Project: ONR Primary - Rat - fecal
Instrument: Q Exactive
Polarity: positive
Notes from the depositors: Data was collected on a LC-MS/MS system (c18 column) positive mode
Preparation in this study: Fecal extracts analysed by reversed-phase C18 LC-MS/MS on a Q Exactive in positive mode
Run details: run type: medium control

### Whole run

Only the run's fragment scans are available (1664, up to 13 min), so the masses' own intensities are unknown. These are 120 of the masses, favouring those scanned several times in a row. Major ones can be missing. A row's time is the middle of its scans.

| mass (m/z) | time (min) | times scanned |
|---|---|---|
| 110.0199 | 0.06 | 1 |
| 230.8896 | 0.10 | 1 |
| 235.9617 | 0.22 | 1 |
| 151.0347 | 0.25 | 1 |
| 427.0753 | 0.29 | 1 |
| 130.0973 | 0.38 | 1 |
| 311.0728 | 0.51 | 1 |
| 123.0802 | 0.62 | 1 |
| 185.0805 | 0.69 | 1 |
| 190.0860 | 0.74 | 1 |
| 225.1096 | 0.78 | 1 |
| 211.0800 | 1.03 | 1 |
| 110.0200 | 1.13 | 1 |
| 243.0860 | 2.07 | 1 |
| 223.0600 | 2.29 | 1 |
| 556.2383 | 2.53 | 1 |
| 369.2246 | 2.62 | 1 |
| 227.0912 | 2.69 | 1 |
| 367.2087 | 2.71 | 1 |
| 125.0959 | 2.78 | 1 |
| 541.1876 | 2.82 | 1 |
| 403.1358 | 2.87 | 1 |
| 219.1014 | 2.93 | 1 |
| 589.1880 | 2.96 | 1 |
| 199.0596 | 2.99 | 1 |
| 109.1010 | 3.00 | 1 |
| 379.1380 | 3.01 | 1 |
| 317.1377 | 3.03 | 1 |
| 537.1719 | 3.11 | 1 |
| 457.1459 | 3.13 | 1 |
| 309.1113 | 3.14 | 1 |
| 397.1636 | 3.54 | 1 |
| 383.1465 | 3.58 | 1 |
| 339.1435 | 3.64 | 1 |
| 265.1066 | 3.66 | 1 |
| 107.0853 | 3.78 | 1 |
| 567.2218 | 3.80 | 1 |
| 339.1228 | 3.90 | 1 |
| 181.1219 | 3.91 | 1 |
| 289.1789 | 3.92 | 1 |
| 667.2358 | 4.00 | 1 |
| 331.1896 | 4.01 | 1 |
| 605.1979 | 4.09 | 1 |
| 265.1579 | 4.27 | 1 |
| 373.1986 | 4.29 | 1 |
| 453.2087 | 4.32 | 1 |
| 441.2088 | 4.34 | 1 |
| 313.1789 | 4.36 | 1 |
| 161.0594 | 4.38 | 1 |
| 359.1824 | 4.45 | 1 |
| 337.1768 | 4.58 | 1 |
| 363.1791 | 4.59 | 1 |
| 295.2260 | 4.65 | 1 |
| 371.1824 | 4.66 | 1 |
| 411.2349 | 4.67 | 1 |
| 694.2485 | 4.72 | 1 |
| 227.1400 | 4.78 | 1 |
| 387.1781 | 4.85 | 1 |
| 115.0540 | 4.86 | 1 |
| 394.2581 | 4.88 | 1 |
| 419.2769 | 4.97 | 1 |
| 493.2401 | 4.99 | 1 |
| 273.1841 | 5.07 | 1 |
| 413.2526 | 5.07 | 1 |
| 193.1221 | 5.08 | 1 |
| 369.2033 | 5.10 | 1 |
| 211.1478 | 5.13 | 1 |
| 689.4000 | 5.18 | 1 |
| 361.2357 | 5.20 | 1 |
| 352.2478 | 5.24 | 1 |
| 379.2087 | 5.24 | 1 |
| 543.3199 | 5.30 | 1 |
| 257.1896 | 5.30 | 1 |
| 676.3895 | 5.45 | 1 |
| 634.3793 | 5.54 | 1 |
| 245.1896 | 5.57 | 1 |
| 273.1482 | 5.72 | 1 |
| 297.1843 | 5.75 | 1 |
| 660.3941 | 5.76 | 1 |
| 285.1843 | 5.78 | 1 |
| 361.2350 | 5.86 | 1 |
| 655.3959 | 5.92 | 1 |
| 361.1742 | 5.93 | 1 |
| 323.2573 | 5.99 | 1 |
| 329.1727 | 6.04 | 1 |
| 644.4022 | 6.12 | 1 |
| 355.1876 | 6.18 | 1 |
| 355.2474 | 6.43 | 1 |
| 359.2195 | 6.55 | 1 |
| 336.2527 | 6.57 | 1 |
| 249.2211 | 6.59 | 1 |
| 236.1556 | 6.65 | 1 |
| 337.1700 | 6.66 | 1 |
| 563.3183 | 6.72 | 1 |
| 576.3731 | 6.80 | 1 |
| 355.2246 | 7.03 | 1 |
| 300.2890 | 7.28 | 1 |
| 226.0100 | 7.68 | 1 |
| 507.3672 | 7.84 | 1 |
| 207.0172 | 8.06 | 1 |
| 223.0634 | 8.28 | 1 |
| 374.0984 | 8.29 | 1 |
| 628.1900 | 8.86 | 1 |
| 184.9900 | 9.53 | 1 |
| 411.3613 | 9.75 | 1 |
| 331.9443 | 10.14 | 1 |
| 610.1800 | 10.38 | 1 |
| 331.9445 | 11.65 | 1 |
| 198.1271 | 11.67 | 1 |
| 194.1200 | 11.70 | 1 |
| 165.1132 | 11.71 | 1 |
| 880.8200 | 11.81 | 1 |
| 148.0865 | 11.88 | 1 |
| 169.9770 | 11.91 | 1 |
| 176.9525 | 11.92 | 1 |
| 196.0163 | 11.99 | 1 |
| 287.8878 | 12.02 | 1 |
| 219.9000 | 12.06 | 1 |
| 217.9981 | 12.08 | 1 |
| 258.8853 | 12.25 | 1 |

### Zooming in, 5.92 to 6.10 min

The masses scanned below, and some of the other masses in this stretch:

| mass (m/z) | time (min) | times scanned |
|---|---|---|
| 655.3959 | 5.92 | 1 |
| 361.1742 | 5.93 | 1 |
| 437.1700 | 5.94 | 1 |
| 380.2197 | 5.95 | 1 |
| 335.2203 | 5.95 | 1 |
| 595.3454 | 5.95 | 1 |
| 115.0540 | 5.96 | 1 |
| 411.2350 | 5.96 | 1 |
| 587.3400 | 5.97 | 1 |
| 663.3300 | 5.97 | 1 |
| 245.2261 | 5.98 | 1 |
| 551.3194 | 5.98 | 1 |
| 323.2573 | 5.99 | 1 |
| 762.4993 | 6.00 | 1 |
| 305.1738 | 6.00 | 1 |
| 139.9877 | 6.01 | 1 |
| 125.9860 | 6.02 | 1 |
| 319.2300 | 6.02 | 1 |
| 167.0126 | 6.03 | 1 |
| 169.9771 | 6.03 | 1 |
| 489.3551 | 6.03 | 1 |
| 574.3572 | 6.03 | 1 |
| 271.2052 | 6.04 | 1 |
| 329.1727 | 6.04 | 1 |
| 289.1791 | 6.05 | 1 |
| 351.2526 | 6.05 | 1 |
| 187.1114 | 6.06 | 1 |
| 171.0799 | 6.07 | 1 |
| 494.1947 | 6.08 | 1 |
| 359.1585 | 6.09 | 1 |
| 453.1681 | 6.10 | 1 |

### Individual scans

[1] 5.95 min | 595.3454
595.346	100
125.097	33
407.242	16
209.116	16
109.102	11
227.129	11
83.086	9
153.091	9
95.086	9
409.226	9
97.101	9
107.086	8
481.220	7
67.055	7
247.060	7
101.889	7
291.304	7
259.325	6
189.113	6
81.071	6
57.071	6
Ion formula probably C32H51O10+. Another ion of the same compound would help confirm this.
Annotated peaks:
  m/z 595.346 precursor
  m/z 407.242 C23H35O6+
  m/z 291.304 C21H39+
  m/z 247.060 C13H11O5+
  m/z 227.129 C12H19O4+
  m/z 153.091 C9H13O2+
  m/z 125.097 C8H13O+
  m/z 109.102 C8H13+
  m/z 107.086 C8H11+
  m/z 97.101 C7H13+
  m/z 95.086 C7H11+
  m/z 83.086 C6H11+
  m/z 81.071 C6H9+
  m/z 67.055 C5H7+
  m/z 57.071 C4H9+

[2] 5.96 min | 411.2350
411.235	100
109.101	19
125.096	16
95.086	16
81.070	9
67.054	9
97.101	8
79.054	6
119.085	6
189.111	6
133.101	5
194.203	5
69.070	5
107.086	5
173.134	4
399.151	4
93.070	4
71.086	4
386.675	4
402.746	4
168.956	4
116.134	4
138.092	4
C20H36NaO7+; most likely C20H36O7 as [M+Na]+. No structure assigned. A better scan would help confirm this.
Annotated peaks:
  m/z 411.235 precursor
  m/z 189.111 C9H17O4+
  m/z 133.101 C10H13+
  m/z 125.096 C8H13O+
  m/z 119.085 C9H11+
  m/z 109.101 C8H13+
  m/z 107.086 C8H11+
  m/z 97.101 C7H13+
  m/z 95.086 C7H11+
  m/z 93.070 C7H9+
  m/z 81.070 C6H9+
  m/z 79.054 C6H7+
  m/z 71.086 C5H11+
  m/z 69.070 C5H9+
  m/z 67.054 C5H7+

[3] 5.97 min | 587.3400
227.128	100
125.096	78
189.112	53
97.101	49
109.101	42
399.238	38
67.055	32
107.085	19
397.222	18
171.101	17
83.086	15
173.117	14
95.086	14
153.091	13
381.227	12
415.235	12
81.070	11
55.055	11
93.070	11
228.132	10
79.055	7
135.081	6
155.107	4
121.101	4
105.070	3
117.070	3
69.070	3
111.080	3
Ion formula probably C30H51O11+.
Annotated peaks:
  m/z 399.238 C21H35O7+
  m/z 397.222 C21H33O7+
  m/z 381.227 C21H33O6+
  m/z 227.128 C12H19O4+
  m/z 189.112 C9H17O4+
  m/z 173.117 C9H17O3+
  m/z 171.101 C9H15O3+
  m/z 153.091 C9H13O2+
  m/z 135.081 C9H11O+
  m/z 125.096 C8H13O+
  m/z 109.101 C8H13+
  m/z 107.085 C8H11+
  m/z 97.101 C7H13+
  m/z 95.086 C7H11+
  m/z 93.070 C7H9+
  m/z 83.086 C6H11+
  m/z 81.070 C6H9+
  m/z 79.055 C6H7+
  m/z 67.055 C5H7+
  m/z 55.055 C4H7+

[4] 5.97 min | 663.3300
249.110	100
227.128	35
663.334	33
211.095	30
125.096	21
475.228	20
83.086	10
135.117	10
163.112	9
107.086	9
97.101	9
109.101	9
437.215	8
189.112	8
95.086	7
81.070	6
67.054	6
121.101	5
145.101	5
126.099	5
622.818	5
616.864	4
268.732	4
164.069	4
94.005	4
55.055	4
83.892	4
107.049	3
Small ions: 145.101 C11H13+, 135.117 C10H15+, 125.096 C8H13O+, 121.101 C9H13+, 109.101 C8H13+, 107.086 C8H11+, 97.101 C7H13+, 95.086 C7H11+, 83.086 C6H11+, 81.070 C6H9+, 67.054 C5H7+.

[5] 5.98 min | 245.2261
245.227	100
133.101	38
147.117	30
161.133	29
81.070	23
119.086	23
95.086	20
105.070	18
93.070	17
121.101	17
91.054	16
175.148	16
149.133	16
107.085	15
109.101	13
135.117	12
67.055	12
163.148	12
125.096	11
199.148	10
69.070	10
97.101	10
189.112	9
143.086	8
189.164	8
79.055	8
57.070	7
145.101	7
Composition C18H29+; not identified further.
Annotated peaks:
  m/z 245.227 precursor
  m/z 189.164 C14H21+ (C4H8 lost)
  m/z 175.148 C13H19+ (C5H10 lost)
  m/z 163.148 C12H19+ (C6H10 lost)
  m/z 161.133 C12H17+ (C6H12 lost)
  m/z 149.133 C11H17+ (C7H12 lost)
  m/z 147.117 C11H15+ (C7H14 lost)
  m/z 145.101 C11H13+
  m/z 135.117 C10H15+
  m/z 133.101 C10H13+
  m/z 121.101 C9H13+
  m/z 119.086 C9H11+
  m/z 109.101 C8H13+
  m/z 107.085 C8H11+
  m/z 105.070 C8H9+
  m/z 97.101 C7H13+
  m/z 95.086 C7H11+
  m/z 93.070 C7H9+
  m/z 91.054 C7H7+
  m/z 81.070 C6H9+
  m/z 79.055 C6H7+
  m/z 69.070 C5H9+
  m/z 67.055 C5H7+
  m/z 57.070 C4H9+

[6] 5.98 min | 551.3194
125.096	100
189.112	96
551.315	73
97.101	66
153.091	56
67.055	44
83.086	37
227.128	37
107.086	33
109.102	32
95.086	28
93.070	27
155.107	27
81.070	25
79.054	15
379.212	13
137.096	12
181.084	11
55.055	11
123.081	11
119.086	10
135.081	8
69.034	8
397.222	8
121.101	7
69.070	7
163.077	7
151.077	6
Small ions: 155.107 C9H15O2+, 137.096 C9H13O+, 135.081 C9H11O+, 125.096 C8H13O+, 121.101 C9H13+, 109.102 C8H13+, 97.101 C7H13+, 95.086 C7H11+, 93.070 C7H9+, 83.086 C6H11+, 81.070 C6H9+, 79.054 C6H7+, 69.070 C5H9+, 69.034 C4H5O+, 67.055 C5H7+. Tentative formulas, best first: C30H47O9+ 0.39.

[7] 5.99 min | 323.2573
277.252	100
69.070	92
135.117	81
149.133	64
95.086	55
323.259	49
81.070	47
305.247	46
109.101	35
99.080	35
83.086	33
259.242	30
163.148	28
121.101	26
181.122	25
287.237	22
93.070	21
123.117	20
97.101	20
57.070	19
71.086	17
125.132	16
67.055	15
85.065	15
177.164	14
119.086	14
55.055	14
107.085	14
C20H35O3+; most likely C20H34O3 as [M+H]+. No structure assigned. Class: Prenol lipids.
Annotated peaks:
  m/z 323.259 precursor
  m/z 305.247 C20H33O2+ (H2O lost)
  m/z 287.237 C20H31O+ (2 H2O lost)
  m/z 277.252 C19H33O+ (CH2O2 lost)
  m/z 259.242 C19H31+ (CH2O2 + H2O lost)
  m/z 181.122 C11H17O2+
  m/z 177.164 C13H21+
  m/z 163.148 C12H19+
  m/z 149.133 C11H17+
  m/z 135.117 C10H15+
  m/z 125.132 C9H17+
  m/z 123.117 C9H15+
  m/z 121.101 C9H13+
  m/z 119.086 C9H11+
  m/z 109.101 C8H13+
  m/z 107.085 C8H11+
  m/z 99.080 C6H11O+
  m/z 97.101 C7H13+
  m/z 95.086 C7H11+
  m/z 93.070 C7H9+
  m/z 85.065 C5H9O+
  m/z 83.086 C6H11+
  m/z 81.070 C6H9+
  m/z 71.086 C5H11+
  m/z 69.070 C5H9+
  m/z 67.055 C5H7+
  m/z 57.070 C4H9+
  m/z 55.055 C4H7+
Possible structures for C20H34O3 [M+H]+ (probability):
  Imbricatolic Acid, C=C1CCC2C(C)(C(=O)O)CCCC2(C)C1CCC(C)CCO 0.13
  not listed 0.87

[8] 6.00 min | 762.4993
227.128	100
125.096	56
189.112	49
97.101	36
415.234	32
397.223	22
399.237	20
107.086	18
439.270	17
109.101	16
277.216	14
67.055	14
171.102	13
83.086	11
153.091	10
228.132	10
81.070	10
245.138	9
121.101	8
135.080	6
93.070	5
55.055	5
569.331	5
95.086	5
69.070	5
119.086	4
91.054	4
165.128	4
C39H72NO13+; most likely C39H68O13 as [M+NH4]+. No structure assigned.
Annotated peaks:
  m/z 439.270 C24H39O7+
  m/z 415.234 C21H35O8+
  m/z 399.237 C21H35O7+
  m/z 397.223 C21H33O7+
  m/z 277.216 C18H29O2+
  m/z 245.138 C12H21O5+
  m/z 227.128 C12H19O4+
  m/z 189.112 C9H17O4+
  m/z 171.102 C9H15O3+
  m/z 153.091 C9H13O2+
  m/z 135.080 C9H11O+
  m/z 125.096 C8H13O+
  m/z 121.101 C9H13+
  m/z 119.086 C9H11+
  m/z 109.101 C8H13+
  m/z 107.086 C8H11+
  m/z 97.101 C7H13+
  m/z 95.086 C7H11+
  m/z 93.070 C7H9+
  m/z 83.086 C6H11+
  m/z 81.070 C6H9+
  m/z 69.070 C5H9+
  m/z 67.055 C5H7+
  m/z 55.055 C4H7+

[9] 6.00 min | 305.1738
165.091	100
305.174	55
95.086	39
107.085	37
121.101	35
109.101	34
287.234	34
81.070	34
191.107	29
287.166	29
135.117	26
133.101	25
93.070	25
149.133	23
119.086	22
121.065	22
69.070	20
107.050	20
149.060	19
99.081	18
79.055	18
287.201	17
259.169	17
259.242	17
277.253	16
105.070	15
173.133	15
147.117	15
Composition C18H25O4+; not identified further.
Annotated peaks:
  m/z 305.174 precursor
  m/z 259.169 C17H23O2+ (CH2O2 lost)
  m/z 191.107 C12H15O2+
  m/z 173.133 C13H17+
  m/z 165.091 C10H13O2+
  m/z 149.133 C11H17+
  m/z 149.060 C9H9O2+
  m/z 147.117 C11H15+
  m/z 135.117 C10H15+
  m/z 133.101 C10H13+
  m/z 121.101 C9H13+
  m/z 121.065 C8H9O+
  m/z 119.086 C9H11+
  m/z 109.101 C8H13+
  m/z 107.085 C8H11+
  m/z 107.050 C7H7O+
  m/z 105.070 C8H9+
  m/z 99.081 C6H11O+
  m/z 95.086 C7H11+
  m/z 93.070 C7H9+
  m/z 81.070 C6H9+
  m/z 79.055 C6H7+
  m/z 69.070 C5H9+

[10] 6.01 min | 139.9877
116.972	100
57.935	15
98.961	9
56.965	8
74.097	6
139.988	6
Likely inorganic or metal-containing ion. A better scan would help confirm this.

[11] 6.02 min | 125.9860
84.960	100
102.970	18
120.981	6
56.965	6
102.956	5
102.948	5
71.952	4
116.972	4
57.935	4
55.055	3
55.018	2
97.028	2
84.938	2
Likely inorganic or metal-containing ion.

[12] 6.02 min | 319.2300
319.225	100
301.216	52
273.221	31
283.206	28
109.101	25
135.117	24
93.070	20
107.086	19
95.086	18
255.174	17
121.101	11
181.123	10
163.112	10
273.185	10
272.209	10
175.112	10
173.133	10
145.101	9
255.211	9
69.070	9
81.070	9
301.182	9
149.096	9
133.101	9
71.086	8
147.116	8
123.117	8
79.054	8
Small ions: 109.101 C8H13+, 107.086 C8H11+, 95.086 C7H11+, 93.070 C7H9+, 81.070 C6H9+, 79.054 C6H7+, 71.086 C5H11+, 69.070 C5H9+.

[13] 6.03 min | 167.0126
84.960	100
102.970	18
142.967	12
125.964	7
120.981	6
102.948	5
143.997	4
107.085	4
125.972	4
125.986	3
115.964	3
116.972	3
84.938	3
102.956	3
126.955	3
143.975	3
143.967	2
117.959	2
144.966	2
Likely inorganic or metal-containing ion.

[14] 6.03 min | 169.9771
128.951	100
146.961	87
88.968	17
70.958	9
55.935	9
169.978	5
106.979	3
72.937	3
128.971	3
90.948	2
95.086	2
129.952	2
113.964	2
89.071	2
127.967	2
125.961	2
Likely inorganic or metal-containing ion.

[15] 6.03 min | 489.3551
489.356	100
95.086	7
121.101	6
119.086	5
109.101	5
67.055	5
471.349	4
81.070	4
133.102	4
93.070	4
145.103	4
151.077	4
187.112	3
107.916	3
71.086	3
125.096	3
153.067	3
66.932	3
Ion formula probably C30H49O5+. This spectrum alone may not be enough to confirm it.
Annotated peaks:
  m/z 489.356 precursor
  m/z 187.112 C13H15O+
  m/z 133.102 C10H13+
  m/z 125.096 C8H13O+
  m/z 121.101 C9H13+
  m/z 119.086 C9H11+
  m/z 109.101 C8H13+
  m/z 95.086 C7H11+
  m/z 93.070 C7H9+
  m/z 81.070 C6H9+
  m/z 71.086 C5H11+
  m/z 67.055 C5H7+

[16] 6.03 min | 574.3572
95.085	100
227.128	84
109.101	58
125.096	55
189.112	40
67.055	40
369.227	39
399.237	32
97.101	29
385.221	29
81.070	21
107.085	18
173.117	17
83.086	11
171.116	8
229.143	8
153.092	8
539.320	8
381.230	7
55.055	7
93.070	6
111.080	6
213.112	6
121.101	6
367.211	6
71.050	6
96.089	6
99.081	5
Tentative formulas, best first: C29H52NO10+ 0.85. Assuming C29H52NO10+: fragment formulas: 539.320 C29H47O9+, 399.237 C21H35O7+, 385.221 C20H33O7+, 369.227 C20H33O6+, 367.211 C20H31O6+, 229.143 C12H21O4+, 227.128 C12H19O4+, 213.112 C11H17O4+, 189.112 C9H17O4+, 173.117 C9H17O3+, 171.116 C13H15+, 153.092 C9H13O2+, 125.096 C8H13O+, 121.101 C9H13+, 111.080 C7H11O+, 109.101 C8H13+, 107.085 C8H11+, 99.081 C6H11O+, 97.101 C7H13+, 95.085 C7H11+, 93.070 C7H9+, 83.086 C6H11+, 81.070 C6H9+, 71.050 C4H7O+, 67.055 C5H7+, 55.055 C4H7+.

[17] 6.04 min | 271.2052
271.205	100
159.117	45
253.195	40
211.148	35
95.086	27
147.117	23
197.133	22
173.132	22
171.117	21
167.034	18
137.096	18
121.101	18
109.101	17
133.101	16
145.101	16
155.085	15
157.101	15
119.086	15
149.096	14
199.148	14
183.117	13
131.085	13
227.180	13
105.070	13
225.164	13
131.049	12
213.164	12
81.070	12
Composition C19H27O+; not identified further. Class: Steroids and steroid derivatives.
Annotated peaks:
  m/z 271.205 precursor
  m/z 253.195 C19H25+ (H2O lost)
  m/z 227.180 C17H23+ (C2H4O lost)
  m/z 225.164 C17H21+ (C2H6O lost)
  m/z 213.164 C16H21+ (C3H6O lost)
  m/z 211.148 C16H19+ (C3H8O lost)
  m/z 199.148 C15H19+ (C4H8O lost)
  m/z 197.133 C15H17+ (C4H10O lost)
  m/z 183.117 C14H15+ (C5H12O lost)
  m/z 173.132 C13H17+ (C6H10O lost)
  m/z 171.117 C13H15+
  m/z 159.117 C12H15+
  m/z 157.101 C12H13+
  m/z 155.085 C12H11+
  m/z 149.096 C10H13O+
  m/z 147.117 C11H15+
  m/z 145.101 C11H13+
  m/z 137.096 C9H13O+
  m/z 133.101 C10H13+
  m/z 131.085 C10H11+
  m/z 131.049 C9H7O+
  m/z 121.101 C9H13+
  m/z 119.086 C9H11+
  m/z 109.101 C8H13+
  m/z 105.070 C8H9+
  m/z 95.086 C7H11+
  m/z 81.070 C6H9+

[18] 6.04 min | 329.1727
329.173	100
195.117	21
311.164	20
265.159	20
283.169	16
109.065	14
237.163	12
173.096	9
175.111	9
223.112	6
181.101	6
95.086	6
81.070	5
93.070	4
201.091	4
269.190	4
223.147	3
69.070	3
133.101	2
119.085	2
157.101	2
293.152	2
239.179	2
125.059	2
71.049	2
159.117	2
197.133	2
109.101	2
Ion formula probably C18H26NaO4+. Another ion of the same compound would help confirm this.
Annotated peaks:
  m/z 329.173 precursor
  m/z 237.163 C18H21+
  m/z 223.147 C17H19+
  m/z 223.112 C16H15O+
  m/z 201.091 C13H13O2+
  m/z 197.133 C15H17+
  m/z 195.117 C15H15+
  m/z 175.111 C12H15O+
  m/z 173.096 C12H13O+
  m/z 159.117 C12H15+
  m/z 157.101 C12H13+
  m/z 133.101 C10H13+
  m/z 125.059 C7H9O2+
  m/z 119.085 C9H11+
  m/z 109.101 C8H13+
  m/z 109.065 C7H9O+
  m/z 95.086 C7H11+
  m/z 93.070 C7H9+
  m/z 81.070 C6H9+
  m/z 71.049 C4H7O+
  m/z 69.070 C5H9+

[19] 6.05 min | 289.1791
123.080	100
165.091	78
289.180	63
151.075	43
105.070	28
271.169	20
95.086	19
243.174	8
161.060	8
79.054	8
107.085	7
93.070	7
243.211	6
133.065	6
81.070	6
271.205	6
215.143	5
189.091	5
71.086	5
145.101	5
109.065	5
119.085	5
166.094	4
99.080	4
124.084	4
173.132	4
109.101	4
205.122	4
Composition C18H25O3+; not identified further.
Annotated peaks:
  m/z 289.180 precursor
  m/z 271.169 C18H23O2+ (H2O lost)
  m/z 243.174 C17H23O+ (CH2O2 lost)
  m/z 215.143 C15H19O+ (C3H6O2 lost)
  m/z 189.091 C12H13O2+
  m/z 173.132 C13H17+
  m/z 165.091 C10H13O2+
  m/z 161.060 C10H9O2+
  m/z 151.075 C9H11O2+
  m/z 145.101 C11H13+
  m/z 133.065 C9H9O+
  m/z 123.080 C8H11O+
  m/z 119.085 C9H11+
  m/z 109.101 C8H13+
  m/z 109.065 C7H9O+
  m/z 107.085 C8H11+
  m/z 105.070 C8H9+
  m/z 99.080 C6H11O+
  m/z 95.086 C7H11+
  m/z 93.070 C7H9+
  m/z 81.070 C6H9+
  m/z 79.054 C6H7+
  m/z 71.086 C5H11+

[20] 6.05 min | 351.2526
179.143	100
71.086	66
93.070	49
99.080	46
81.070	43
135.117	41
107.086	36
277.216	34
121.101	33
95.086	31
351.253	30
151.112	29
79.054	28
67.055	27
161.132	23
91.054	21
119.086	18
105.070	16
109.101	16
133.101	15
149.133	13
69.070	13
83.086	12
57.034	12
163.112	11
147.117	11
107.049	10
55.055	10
Composition C21H35O4+; not identified further.
Annotated peaks:
  m/z 351.253 precursor
  m/z 277.216 C18H29O2+ (C3H6O2 lost)
  m/z 179.143 C12H19O+
  m/z 163.112 C11H15O+
  m/z 161.132 C12H17+
  m/z 151.112 C10H15O+
  m/z 149.133 C11H17+
  m/z 147.117 C11H15+
  m/z 135.117 C10H15+
  m/z 133.101 C10H13+
  m/z 121.101 C9H13+
  m/z 119.086 C9H11+
  m/z 109.101 C8H13+
  m/z 107.086 C8H11+
  m/z 107.049 C7H7O+
  m/z 105.070 C8H9+
  m/z 99.080 C6H11O+
  m/z 95.086 C7H11+
  m/z 93.070 C7H9+
  m/z 91.054 C7H7+
  m/z 83.086 C6H11+
  m/z 81.070 C6H9+
  m/z 79.054 C6H7+
  m/z 71.086 C5H11+
  m/z 69.070 C5H9+
  m/z 67.055 C5H7+
  m/z 57.034 C3H5O+
  m/z 55.055 C4H7+

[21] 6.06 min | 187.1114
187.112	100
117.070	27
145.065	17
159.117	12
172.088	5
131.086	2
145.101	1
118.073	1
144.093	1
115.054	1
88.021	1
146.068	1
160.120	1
Composition C13H15O+; not identified further.
Annotated peaks:
  m/z 187.112 precursor
  m/z 172.088 C12H12O+•
  m/z 159.117 C12H15+ (CO lost)
  m/z 145.101 C11H13+ (C2H2O lost)
  m/z 145.065 C10H9O+ (C3H6 lost)
  m/z 131.086 C10H11+ (C3H4O lost)
  m/z 117.070 C9H9+ (C4H6O lost)

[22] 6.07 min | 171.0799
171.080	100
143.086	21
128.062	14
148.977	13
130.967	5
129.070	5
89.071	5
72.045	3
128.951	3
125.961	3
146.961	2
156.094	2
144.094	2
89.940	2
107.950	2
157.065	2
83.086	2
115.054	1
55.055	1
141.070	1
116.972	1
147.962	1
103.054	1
Composition C12H11O+; not identified further.
Annotated peaks:
  m/z 171.080 precursor
  m/z 157.065 C11H9O+ (CH2 lost)
  m/z 143.086 C11H11+ (CO lost)
  m/z 141.070 C11H9+ (CH2O lost)
  m/z 129.070 C10H9+ (C2H2O lost)
  m/z 128.062 C10H8+•
  m/z 115.054 C9H7+ (C3H4O lost)
  m/z 55.055 C4H7+

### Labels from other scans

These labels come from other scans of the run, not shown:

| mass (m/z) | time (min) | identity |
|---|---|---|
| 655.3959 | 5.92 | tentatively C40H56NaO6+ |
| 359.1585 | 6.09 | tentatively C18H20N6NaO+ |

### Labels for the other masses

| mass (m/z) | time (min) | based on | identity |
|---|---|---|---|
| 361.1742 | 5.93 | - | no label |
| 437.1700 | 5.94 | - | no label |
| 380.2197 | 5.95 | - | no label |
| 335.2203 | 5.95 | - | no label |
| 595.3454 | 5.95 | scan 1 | tentatively C32H51O10+ |
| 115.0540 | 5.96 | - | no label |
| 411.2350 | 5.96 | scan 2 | probably C20H36O7 [M+Na]+ |
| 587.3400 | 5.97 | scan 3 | tentatively C30H51O11+ |
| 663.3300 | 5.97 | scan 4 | no label |
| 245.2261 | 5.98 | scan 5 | C18H29+ |
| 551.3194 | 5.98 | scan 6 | no label |
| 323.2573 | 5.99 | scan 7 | probably C20H34O3 [M+H]+ |
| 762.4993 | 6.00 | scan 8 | probably C39H68O13 [M+NH4]+ |
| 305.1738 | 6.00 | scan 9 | C18H25O4+ |
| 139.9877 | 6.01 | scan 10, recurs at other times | probably an inorganic or metal-containing ion (perhaps background, or a peak's tail) |
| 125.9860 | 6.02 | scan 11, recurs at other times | probably an inorganic or metal-containing ion (perhaps background, or a peak's tail) |
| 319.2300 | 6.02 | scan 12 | no label |
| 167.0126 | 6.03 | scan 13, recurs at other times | probably an inorganic or metal-containing ion (perhaps background, or a peak's tail) |
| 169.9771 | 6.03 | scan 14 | probably an inorganic or metal-containing ion |
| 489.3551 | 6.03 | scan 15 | tentatively C30H49O5+ |
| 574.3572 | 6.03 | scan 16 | no label |
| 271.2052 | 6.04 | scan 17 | C19H27O+ |
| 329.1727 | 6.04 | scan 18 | tentatively C18H26NaO4+ |
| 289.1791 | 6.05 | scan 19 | C18H25O3+ |
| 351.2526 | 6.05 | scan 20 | C21H35O4+ |
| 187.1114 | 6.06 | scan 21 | C13H15O+ |
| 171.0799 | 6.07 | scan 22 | C12H11O+ |
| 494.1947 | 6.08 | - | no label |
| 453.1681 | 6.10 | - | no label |